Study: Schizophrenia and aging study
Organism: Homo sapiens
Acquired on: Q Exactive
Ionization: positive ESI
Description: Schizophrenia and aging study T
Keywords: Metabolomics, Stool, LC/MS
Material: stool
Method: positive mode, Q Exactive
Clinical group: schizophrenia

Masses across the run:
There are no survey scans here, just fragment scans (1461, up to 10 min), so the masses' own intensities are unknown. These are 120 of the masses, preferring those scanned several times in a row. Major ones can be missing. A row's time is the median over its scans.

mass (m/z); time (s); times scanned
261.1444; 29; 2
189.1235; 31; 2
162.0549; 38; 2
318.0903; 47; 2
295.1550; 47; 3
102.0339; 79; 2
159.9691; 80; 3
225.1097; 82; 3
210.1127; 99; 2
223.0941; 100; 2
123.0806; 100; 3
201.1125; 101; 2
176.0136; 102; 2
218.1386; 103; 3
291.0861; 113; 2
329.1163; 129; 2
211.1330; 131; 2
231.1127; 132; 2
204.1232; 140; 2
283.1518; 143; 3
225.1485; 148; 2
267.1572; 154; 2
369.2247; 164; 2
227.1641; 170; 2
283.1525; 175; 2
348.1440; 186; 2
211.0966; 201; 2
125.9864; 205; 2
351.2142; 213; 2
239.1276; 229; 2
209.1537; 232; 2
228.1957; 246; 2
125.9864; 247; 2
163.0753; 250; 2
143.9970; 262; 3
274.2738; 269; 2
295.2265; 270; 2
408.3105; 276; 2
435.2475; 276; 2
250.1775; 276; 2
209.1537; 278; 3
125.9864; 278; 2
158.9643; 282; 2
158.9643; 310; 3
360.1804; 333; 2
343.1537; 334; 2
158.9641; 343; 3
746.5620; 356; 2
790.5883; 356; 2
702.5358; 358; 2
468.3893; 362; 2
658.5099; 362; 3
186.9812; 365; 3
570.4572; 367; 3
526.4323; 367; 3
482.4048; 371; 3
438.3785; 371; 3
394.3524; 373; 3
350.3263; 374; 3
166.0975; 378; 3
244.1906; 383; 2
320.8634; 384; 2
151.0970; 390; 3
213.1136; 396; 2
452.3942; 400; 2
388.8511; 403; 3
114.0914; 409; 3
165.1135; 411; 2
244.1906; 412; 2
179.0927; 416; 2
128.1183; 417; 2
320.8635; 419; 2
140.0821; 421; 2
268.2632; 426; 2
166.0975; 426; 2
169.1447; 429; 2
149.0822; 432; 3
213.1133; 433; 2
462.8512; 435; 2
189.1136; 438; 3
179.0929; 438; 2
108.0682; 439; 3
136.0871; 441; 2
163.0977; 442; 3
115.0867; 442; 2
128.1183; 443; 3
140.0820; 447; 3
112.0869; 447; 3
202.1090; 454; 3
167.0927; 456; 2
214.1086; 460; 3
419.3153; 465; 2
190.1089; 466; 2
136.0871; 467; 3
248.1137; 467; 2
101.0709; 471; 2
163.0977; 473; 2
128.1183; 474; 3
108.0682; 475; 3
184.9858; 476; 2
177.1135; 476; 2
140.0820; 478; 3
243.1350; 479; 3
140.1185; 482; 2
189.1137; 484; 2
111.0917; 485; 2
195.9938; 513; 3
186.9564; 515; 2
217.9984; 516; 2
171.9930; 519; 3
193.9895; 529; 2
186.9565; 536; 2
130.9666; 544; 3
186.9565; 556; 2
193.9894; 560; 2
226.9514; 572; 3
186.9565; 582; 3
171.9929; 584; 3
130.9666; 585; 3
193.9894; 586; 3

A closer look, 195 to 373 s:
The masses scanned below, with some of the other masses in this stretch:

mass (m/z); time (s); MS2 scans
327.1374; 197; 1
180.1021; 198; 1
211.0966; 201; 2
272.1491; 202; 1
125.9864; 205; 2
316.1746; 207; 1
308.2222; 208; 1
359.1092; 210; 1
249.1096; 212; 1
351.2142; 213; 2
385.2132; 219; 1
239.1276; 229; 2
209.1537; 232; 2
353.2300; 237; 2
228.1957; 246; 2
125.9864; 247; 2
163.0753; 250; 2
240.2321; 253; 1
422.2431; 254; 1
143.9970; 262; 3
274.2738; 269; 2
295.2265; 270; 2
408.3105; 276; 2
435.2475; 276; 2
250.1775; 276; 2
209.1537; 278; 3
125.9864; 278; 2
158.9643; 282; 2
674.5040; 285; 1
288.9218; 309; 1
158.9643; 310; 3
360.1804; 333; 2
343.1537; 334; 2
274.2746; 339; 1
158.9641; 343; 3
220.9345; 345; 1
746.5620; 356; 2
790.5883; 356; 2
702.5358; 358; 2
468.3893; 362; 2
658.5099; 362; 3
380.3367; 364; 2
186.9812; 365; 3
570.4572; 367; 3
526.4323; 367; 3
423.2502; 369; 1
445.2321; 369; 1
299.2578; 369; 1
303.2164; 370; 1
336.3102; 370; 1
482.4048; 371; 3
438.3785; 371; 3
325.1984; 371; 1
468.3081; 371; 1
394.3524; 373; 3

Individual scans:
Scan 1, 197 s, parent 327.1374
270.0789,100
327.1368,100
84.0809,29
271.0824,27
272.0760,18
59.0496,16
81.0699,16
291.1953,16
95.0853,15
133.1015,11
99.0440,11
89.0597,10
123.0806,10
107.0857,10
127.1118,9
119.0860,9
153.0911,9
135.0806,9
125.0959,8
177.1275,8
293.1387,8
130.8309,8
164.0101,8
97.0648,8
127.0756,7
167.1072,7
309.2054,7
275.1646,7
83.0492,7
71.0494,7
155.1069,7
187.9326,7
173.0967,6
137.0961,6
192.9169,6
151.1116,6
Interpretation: [M+H]+ of C18H19ClN4; best candidate, uncertain: Clozapine, CN1CCN(C2=Nc3cc(Cl)ccc3Nc3ccccc32)CC1.
Peaks: m/z 81.0699 C6H9+; m/z 84.0809 C5H10N+; m/z 95.0853 C7H11+; m/z 107.0857 C8H11+; m/z 119.0860 C9H11+; m/z 133.1015 C10H13+; m/z 270.0789 C15H13ClN3+ (loss of C3H7N); m/z 327.1368 C18H20ClN4+ precursor
Candidates for C18H19ClN4 [M+H]+, with the chance of each: Clozapine, CN1CCN(C2=Nc3cc(Cl)ccc3Nc3ccccc32)CC1: 0.70; other: 0.30

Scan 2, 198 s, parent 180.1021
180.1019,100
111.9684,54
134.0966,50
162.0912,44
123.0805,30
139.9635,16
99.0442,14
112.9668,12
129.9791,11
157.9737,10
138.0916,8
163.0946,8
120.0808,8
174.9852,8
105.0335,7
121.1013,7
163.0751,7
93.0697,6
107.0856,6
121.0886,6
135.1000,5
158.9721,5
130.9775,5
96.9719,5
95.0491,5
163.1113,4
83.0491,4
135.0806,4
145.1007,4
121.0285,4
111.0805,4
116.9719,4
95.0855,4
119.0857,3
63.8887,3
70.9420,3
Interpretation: C10H14NO2+; most likely C10H13NO2 as [M+H]+. No structure assigned.
Peaks: m/z 83.0491 C5H7O+ (loss of C5H7NO); m/z 93.0697 C7H9+ (loss of C3H5NO2); m/z 95.0491 C6H7O+ (loss of C4H7NO); m/z 95.0855 C7H11+ (loss of C3H3NO2); m/z 99.0442 C5H7O2+ (loss of C5H7N); m/z 105.0335 C7H5O+ (loss of C3H9NO); m/z 107.0856 C8H11+ (loss of C2H3NO2); m/z 111.0805 C7H11O+ (loss of C3H3NO); m/z 119.0857 C9H11+ (loss of CH3NO2); m/z 120.0808 C8H10N+ (loss of C2H4O2); m/z 121.0285 C7H5O2+ (loss of C3H9N); m/z 121.0886 C8H11N+•; m/z 121.1013 C9H13+ (loss of CHNO2); m/z 123.0805 C8H11O+ (loss of C2H3NO); m/z 134.0966 C9H12N+ (loss of CH2O2); m/z 135.0806 C9H11O+ (loss of CH3NO); m/z 138.0916 C8H12NO+ (loss of C2H2O); m/z 162.0912 C10H12NO+ (loss of H2O); m/z 163.0751 C10H11O2+ (loss of NH3); m/z 180.1019 C10H14NO2+ precursor

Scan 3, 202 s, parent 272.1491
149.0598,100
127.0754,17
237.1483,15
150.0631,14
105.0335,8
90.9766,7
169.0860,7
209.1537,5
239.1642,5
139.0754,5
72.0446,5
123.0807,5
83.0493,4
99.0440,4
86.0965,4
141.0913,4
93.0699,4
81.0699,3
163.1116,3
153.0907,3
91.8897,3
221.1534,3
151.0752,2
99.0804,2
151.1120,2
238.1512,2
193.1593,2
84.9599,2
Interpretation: [M+NH4]+ of C13H18O5; best candidate, uncertain: 2-[2-(2-hydroxyethoxy)ethoxy]ethyl benzoate, O=C(OCCOCCOCCO)c1ccccc1. Likely class: Benzene and substituted derivatives.
Peaks: m/z 83.0493 C5H7O+; m/z 99.0440 C5H7O2+; m/z 105.0335 C7H5O+; m/z 123.0807 C8H11O+; m/z 127.0754 C7H11O2+; m/z 139.0754 C8H11O2+; m/z 149.0598 C9H9O2+; m/z 169.0860 C9H13O3+
Candidates for C13H18O5 [M+NH4]+, with the chance of each: 2-[2-(2-hydroxyethoxy)ethoxy]ethyl benzoate, O=C(OCCOCCOCCO)c1ccccc1: 0.54; other: 0.46

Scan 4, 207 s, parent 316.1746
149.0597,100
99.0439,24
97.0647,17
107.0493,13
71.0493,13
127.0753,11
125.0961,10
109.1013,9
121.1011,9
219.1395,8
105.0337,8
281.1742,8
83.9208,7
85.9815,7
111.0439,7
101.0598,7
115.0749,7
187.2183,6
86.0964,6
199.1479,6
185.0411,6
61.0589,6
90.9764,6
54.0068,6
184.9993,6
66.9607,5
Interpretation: C15H26NO6+; most likely C15H22O6 as [M+NH4]+. No structure assigned. This scan alone may not settle the call.
Peaks: m/z 71.0493 C4H7O+; m/z 97.0647 C6H9O+; m/z 99.0439 C5H7O2+; m/z 101.0598 C5H9O2+; m/z 105.0337 C7H5O+; m/z 107.0493 C7H7O+; m/z 109.1013 C8H13+; m/z 111.0439 C6H7O2+; m/z 115.0749 C6H11O2+; m/z 121.1011 C9H13+; m/z 125.0961 C8H13O+; m/z 127.0753 C7H11O2+; m/z 149.0597 C9H9O2+
Candidates for C15H22O6 [M+NH4]+, with the chance of each: 2-[2-[2-(2-hydroxyethoxy)ethoxy]ethoxy]ethyl benzoate, O=C(OCCOCCOCCOCCO)c1ccccc1: 0.29; other: 0.71

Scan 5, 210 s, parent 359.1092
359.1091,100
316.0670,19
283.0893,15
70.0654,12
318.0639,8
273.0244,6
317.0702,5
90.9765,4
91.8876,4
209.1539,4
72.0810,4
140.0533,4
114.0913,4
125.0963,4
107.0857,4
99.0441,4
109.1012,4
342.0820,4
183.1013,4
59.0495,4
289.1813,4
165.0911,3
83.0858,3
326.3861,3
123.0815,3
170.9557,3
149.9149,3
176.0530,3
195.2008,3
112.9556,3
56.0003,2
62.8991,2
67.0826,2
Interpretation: Composition C18H20ClN4S+; not identified further. This scan alone may not settle the call.

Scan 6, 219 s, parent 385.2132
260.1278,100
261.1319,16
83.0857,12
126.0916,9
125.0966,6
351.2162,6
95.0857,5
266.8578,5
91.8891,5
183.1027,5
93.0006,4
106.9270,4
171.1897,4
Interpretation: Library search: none. Candidate ion formulas, none certain: C22H29N2O4+ 0.08. By mass alone: 126.0916 C7H12NO+, 125.0966 C8H13O+, 95.0857 C7H11+, 83.0857 C6H11+.

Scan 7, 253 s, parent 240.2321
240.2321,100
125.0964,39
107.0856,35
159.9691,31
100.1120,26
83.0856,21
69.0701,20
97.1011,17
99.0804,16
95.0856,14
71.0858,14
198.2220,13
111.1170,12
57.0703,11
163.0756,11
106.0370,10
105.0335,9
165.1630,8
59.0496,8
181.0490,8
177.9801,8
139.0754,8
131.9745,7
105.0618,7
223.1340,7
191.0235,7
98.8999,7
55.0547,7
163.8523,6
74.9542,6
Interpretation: C15H30NO+; most likely C15H29NO as [M+H]+. No structure assigned.
Peaks: m/z 55.0547 C4H7+; m/z 57.0703 C4H9+; m/z 59.0496 C3H7O+; m/z 69.0701 C5H9+; m/z 71.0858 C5H11+; m/z 83.0856 C6H11+; m/z 95.0856 C7H11+; m/z 97.1011 C7H13+; m/z 99.0804 C6H11O+; m/z 100.1120 C6H14N+; m/z 107.0856 C8H11+; m/z 111.1170 C8H15+; m/z 125.0964 C8H13O+; m/z 165.1630 C12H21+ (loss of C3H9NO); m/z 198.2220 C13H28N+ (loss of C2H2O); m/z 240.2321 C15H30NO+ precursor

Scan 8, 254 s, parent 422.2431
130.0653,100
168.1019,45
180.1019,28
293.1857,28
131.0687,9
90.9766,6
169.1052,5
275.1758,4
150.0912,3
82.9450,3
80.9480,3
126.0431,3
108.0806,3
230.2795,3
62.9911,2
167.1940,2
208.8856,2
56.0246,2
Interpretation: C25H32N3O3+; most likely C25H31N3O3 as [M+H]+. No structure assigned.
Peaks: m/z 130.0653 C9H8N+; m/z 168.1019 C9H14NO2+; m/z 180.1019 C10H14NO2+; m/z 293.1857 C16H25N2O3+

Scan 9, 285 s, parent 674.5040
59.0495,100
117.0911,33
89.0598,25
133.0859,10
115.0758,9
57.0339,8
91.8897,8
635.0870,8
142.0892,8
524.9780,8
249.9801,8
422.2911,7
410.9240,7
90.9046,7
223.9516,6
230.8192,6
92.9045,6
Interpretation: Likely PPG (11), CC(O)COC(C)COC(C)COC(C)COC(C)COC(C)COC(C)COC(C)COC(C)COC(C)COC(C)CO (C33H68O12, [M+NH4]+).
Peaks: m/z 57.0339 C3H5O+; m/z 59.0495 C3H7O+; m/z 89.0598 C4H9O2+ from *COC(C)CO; m/z 115.0758 C6H11O2+; m/z 117.0911 C6H13O2+; m/z 133.0859 C6H13O3+
Candidates for C33H68O12 [M+NH4]+, with the chance of each: PPG (11), CC(O)COC(C)COC(C)COC(C)COC(C)COC(C)COC(C)COC(C)COC(C)COC(C)COC(C)CO: 0.84; other: 0.16

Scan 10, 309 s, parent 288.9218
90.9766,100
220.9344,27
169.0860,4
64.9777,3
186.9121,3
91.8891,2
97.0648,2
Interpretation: Reads as inorganic or metal-containing ion.

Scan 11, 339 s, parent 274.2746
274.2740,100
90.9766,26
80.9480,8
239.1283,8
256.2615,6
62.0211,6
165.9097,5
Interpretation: Best ion formula, uncertain: C16H36NO2+. This scan alone may not settle the call.

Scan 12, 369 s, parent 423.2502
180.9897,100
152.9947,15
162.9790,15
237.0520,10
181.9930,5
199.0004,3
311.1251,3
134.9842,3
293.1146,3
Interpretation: Likely dibutyl 2-dibutoxyphosphorylbutanedioate, CCCCOC(=O)CC(C(=O)OCCCC)P(=O)(OCCCC)OCCCC (C20H39O7P, [M+H]+).
Peaks: m/z 152.9947 C3H6O5P+; m/z 162.9790 C4H4O5P+; m/z 180.9897 C4H6O6P+; m/z 237.0520 C8H14O6P+
Candidates for C20H39O7P [M+H]+, with the chance of each: dibutyl 2-dibutoxyphosphorylbutanedioate, CCCCOC(=O)CC(C(=O)OCCCC)P(=O)(OCCCC)OCCCC: 0.75; other: 0.25

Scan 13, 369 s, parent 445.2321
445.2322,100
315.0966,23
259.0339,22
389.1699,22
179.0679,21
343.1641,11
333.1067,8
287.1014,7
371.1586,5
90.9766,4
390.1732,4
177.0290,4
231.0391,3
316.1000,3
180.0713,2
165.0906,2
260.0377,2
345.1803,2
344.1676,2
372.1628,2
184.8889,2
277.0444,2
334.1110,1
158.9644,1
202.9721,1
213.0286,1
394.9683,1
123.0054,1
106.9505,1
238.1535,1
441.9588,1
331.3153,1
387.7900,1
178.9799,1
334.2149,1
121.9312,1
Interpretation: Elutes with scan 12, and together they fit one molecule, C20H39O7P, as [M+H]+ there and [M+Na]+ here. [M+Na]+ of C20H39O7P; best candidate, uncertain: dibutyl 2-dibutoxyphosphorylbutanedioate, CCCCOC(=O)CC(C(=O)OCCCC)P(=O)(OCCCC)OCCCC. Likely class: Organic phosphonic acids and derivatives.
Peaks: m/z 123.0054 C4H4NaO3+; m/z 165.0906 C10H13O2+; m/z 177.0290 C4H11NaO4P+; m/z 179.0679 C8H12NaO3+; m/z 202.9721 C4H5NaO6P+; m/z 213.0286 C7H11NaO4P+; m/z 231.0391 C7H13NaO5P+; m/z 259.0339 C8H13NaO6P+; m/z 277.0444 C8H15NaO7P+; m/z 287.1014 C11H21NaO5P+; m/z 315.0966 C12H21NaO6P+; m/z 333.1067 C12H23NaO7P+; m/z 343.1641 C15H29NaO5P+; m/z 345.1803 C15H31NaO5P+; m/z 371.1586 C16H29NaO6P+ (loss of C4H10O); m/z 389.1699 C16H31NaO7P+ (loss of C4H8); m/z 445.2322 C20H39NaO7P+ precursor
Candidates for C20H39O7P [M+Na]+, with the chance of each: dibutyl 2-dibutoxyphosphorylbutanedioate, CCCCOC(=O)CC(C(=O)OCCCC)P(=O)(OCCCC)OCCCC: 0.53; CC(C)COC(=O)CC(C(=O)OCC(C)C)P(=O)(OCC(C)C)OCC(C)C (in silico): 0.06; other: 0.41

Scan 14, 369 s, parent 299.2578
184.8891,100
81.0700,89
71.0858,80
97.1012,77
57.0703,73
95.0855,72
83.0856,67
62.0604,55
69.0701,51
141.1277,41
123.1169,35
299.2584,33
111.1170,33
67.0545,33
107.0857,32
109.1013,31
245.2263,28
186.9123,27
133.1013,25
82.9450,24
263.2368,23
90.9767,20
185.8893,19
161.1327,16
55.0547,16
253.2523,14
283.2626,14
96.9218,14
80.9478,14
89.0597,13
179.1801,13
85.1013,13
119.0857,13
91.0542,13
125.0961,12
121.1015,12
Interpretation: Composition C18H35O3+; not identified further.
Peaks: m/z 55.0547 C4H7+; m/z 57.0703 C4H9+; m/z 67.0545 C5H7+; m/z 69.0701 C5H9+; m/z 71.0858 C5H11+; m/z 81.0700 C6H9+; m/z 83.0856 C6H11+; m/z 85.1013 C6H13+; m/z 91.0542 C7H7+; m/z 95.0855 C7H11+; m/z 97.1012 C7H13+; m/z 107.0857 C8H11+; m/z 109.1013 C8H13+; m/z 111.1170 C8H15+; m/z 119.0857 C9H11+; m/z 121.1015 C9H13+; m/z 123.1169 C9H15+; m/z 125.0961 C8H13O+; m/z 133.1013 C10H13+; m/z 141.1277 C9H17O+; m/z 161.1327 C12H17+; m/z 179.1801 C13H23+; m/z 245.2263 C18H29+ (loss of 3 H2O); m/z 253.2523 C17H33O+ (loss of CH2O2); m/z 263.2368 C18H31O+ (loss of 2 H2O); m/z 299.2584 C18H35O3+ precursor

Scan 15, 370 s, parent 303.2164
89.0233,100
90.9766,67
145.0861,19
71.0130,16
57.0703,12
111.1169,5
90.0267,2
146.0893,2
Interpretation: [M+H]+ of C16H30O5; best candidate, uncertain: dibutyl 2-butoxybutanedioate, CCCCOC(=O)CC(OCCCC)C(=O)OCCCC.
Peaks: m/z 57.0703 C4H9+; m/z 71.0130 C3H3O2+; m/z 89.0233 C3H5O3+; m/z 111.1169 C8H15+; m/z 145.0861 C7H13O3+
Candidates for C16H30O5 [M+H]+, with the chance of each: dibutyl 2-butoxybutanedioate, CCCCOC(=O)CC(OCCCC)C(=O)OCCCC: 0.56; bis(2-methylpropyl) 2-(2-methylpropoxy)butanedioate, CC(C)COC(=O)CC(OCC(C)C)C(=O)OCC(C)C: 0.09; other: 0.35

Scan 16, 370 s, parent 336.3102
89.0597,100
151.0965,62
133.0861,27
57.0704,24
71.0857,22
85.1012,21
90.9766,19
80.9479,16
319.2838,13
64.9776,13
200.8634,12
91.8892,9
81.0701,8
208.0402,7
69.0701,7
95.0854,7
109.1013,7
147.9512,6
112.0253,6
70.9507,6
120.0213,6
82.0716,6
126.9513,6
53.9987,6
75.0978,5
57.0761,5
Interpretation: Likely Triethylene Glycol Monododecyl Ether, CCCCCCCCCCCCOCCOCCOCCO or a close isomer (C18H38O4, [M+NH4]+). Likely class: Organooxygen compounds.
Peaks: m/z 57.0704 C4H9+; m/z 69.0701 C5H9+; m/z 71.0857 C5H11+; m/z 81.0701 C6H9+; m/z 85.1012 C6H13+; m/z 95.0854 C7H11+; m/z 109.1013 C8H13+; m/z 151.0965 C6H15O4+; m/z 319.2838 C18H39O4+ (loss of NH3)

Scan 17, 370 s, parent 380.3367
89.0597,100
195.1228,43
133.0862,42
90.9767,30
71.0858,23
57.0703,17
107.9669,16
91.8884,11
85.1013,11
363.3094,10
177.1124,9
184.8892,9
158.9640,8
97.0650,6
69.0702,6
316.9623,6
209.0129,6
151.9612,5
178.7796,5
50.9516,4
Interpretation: Likely 3,6,9,12-Tetraoxatetracosan-1-ol, CCCCCCCCCCCCOCCOCCOCCOCCO or a close isomer (C20H42O5, [M+NH4]+). Likely class: Organooxygen compounds.
Peaks: m/z 57.0703 C4H9+; m/z 69.0702 C5H9+; m/z 71.0858 C5H11+; m/z 85.1013 C6H13+; m/z 97.0650 C6H9O+; m/z 195.1228 C8H19O5+; m/z 363.3094 C20H43O5+ (loss of NH3)

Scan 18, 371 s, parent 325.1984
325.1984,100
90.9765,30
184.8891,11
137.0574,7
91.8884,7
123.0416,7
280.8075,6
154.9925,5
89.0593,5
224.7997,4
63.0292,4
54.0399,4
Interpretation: Elutes with scan 15, and together they fit one molecule, C16H30O5, as [M+H]+ there and [M+Na]+ here. The ion is then C16H30NaO5+.

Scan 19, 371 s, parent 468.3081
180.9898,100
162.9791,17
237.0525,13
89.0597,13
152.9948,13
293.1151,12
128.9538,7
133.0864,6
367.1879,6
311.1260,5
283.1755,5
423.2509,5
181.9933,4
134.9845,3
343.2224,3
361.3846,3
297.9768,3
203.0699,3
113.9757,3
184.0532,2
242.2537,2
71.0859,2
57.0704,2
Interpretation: C22H47NO7P+; most likely C22H43O7P as [M+NH4]+. No structure assigned.
Peaks: m/z 89.0597 C4H9O2+; m/z 133.0864 C6H13O3+; m/z 152.9948 C3H6O5P+; m/z 162.9791 C4H4O5P+; m/z 180.9898 C4H6O6P+; m/z 237.0525 C8H14O6P+; m/z 311.1260 C12H24O7P+; m/z 367.1879 C16H32O7P+; m/z 423.2509 C20H40O7P+ (loss of C2H7N)

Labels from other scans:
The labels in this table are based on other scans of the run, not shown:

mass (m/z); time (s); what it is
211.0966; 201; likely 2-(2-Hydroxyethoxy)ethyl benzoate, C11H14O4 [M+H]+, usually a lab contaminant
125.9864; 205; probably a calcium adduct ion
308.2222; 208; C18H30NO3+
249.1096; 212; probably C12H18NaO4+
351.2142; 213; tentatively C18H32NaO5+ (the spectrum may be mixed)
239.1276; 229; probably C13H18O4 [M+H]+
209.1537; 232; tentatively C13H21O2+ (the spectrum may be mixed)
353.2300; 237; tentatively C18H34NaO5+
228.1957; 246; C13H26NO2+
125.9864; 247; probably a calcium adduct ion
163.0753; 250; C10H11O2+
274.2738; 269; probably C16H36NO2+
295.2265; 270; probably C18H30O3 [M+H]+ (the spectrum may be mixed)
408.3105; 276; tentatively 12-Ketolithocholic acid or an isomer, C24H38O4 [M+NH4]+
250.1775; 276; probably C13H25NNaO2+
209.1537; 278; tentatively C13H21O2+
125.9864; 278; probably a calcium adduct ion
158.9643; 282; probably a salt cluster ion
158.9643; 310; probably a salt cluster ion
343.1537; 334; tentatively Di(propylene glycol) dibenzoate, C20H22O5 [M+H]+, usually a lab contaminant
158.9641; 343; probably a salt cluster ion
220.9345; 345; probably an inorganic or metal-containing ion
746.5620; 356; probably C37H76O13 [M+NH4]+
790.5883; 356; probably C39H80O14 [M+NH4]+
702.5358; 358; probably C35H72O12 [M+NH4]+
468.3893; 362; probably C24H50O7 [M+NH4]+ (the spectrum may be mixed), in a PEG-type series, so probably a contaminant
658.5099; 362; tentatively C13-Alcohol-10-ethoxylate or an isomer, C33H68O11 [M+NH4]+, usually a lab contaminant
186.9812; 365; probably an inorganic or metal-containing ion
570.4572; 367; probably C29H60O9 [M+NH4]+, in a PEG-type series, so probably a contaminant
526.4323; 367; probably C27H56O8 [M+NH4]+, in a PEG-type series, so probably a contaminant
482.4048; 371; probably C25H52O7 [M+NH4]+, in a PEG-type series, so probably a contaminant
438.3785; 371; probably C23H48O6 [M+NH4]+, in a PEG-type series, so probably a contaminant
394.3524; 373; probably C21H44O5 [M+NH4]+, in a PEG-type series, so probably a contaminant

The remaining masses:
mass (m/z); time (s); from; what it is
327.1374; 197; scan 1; tentatively Clozapine, C18H19ClN4 [M+H]+
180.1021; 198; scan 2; probably C10H13NO2 [M+H]+
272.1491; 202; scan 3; tentatively 2-[2-(2-hydroxyethoxy)ethoxy]ethyl benzoate, C13H18O5 [M+NH4]+, usually a lab contaminant
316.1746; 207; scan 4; probably C15H22O6 [M+NH4]+
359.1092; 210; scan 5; probably C18H20ClN4S+
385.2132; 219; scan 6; no label
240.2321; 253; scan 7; probably C15H29NO [M+H]+
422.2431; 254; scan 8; probably C25H31N3O3 [M+H]+
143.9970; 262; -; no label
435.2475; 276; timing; probably [M+2Na-H]+ of the molecule that gives 408.3105 (tentatively 12-Ketolithocholic acid or an isomer)
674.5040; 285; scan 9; likely PPG (11), C33H68O12 [M+NH4]+, usually a lab contaminant
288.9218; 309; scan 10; probably an inorganic or metal-containing ion
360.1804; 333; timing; probably [M+NH4]+ of the molecule that gives 343.1537 (tentatively Di(propylene glycol) dibenzoate), usually a lab contaminant
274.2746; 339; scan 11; tentatively C16H36NO2+
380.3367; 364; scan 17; likely 3,6,9,12-Tetraoxatetracosan-1-ol or an isomer, C20H42O5 [M+NH4]+, usually a lab contaminant
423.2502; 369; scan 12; likely dibutyl 2-dibutoxyphosphorylbutanedioate, C20H39O7P [M+H]+, usually a lab contaminant
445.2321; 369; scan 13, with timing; probably [M+Na]+ of the molecule that gives 423.2502 (likely dibutyl 2-dibutoxyphosphorylbutanedioate), usually a lab contaminant
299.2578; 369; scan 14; C18H35O3+
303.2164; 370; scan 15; tentatively dibutyl 2-butoxybutanedioate, C16H30O5 [M+H]+, usually a lab contaminant
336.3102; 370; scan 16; likely Triethylene Glycol Monododecyl Ether or an isomer, C18H38O4 [M+NH4]+, usually a lab contaminant
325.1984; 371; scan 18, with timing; probably [M+Na]+ of the molecule that gives 303.2164 (tentatively dibutyl 2-butoxybutanedioate), usually a lab contaminant
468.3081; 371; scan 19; probably C22H43O7P [M+NH4]+

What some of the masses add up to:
- At 276 s, 2 masses probably come from one molecule, tentatively 12-Ketolithocholic acid or an isomer (C24H38O4): 408.3105 [M+NH4]+ and 435.2475 [M+2Na-H]+.
- At 334 s, 2 masses probably come from one molecule, tentatively Di(propylene glycol) dibenzoate (C20H22O5), usually a lab contaminant: 343.1537 [M+H]+ and 360.1804 [M+NH4]+.
- At 369 s, 2 masses probably come from one molecule, likely dibutyl 2-dibutoxyphosphorylbutanedioate (C20H39O7P), usually a lab contaminant: 423.2502 [M+H]+ and 445.2321 [M+Na]+.
- At 370 s, 2 masses probably come from one molecule, tentatively dibutyl 2-butoxybutanedioate (C16H30O5), usually a lab contaminant: 303.2164 [M+H]+ and 325.1984 [M+Na]+.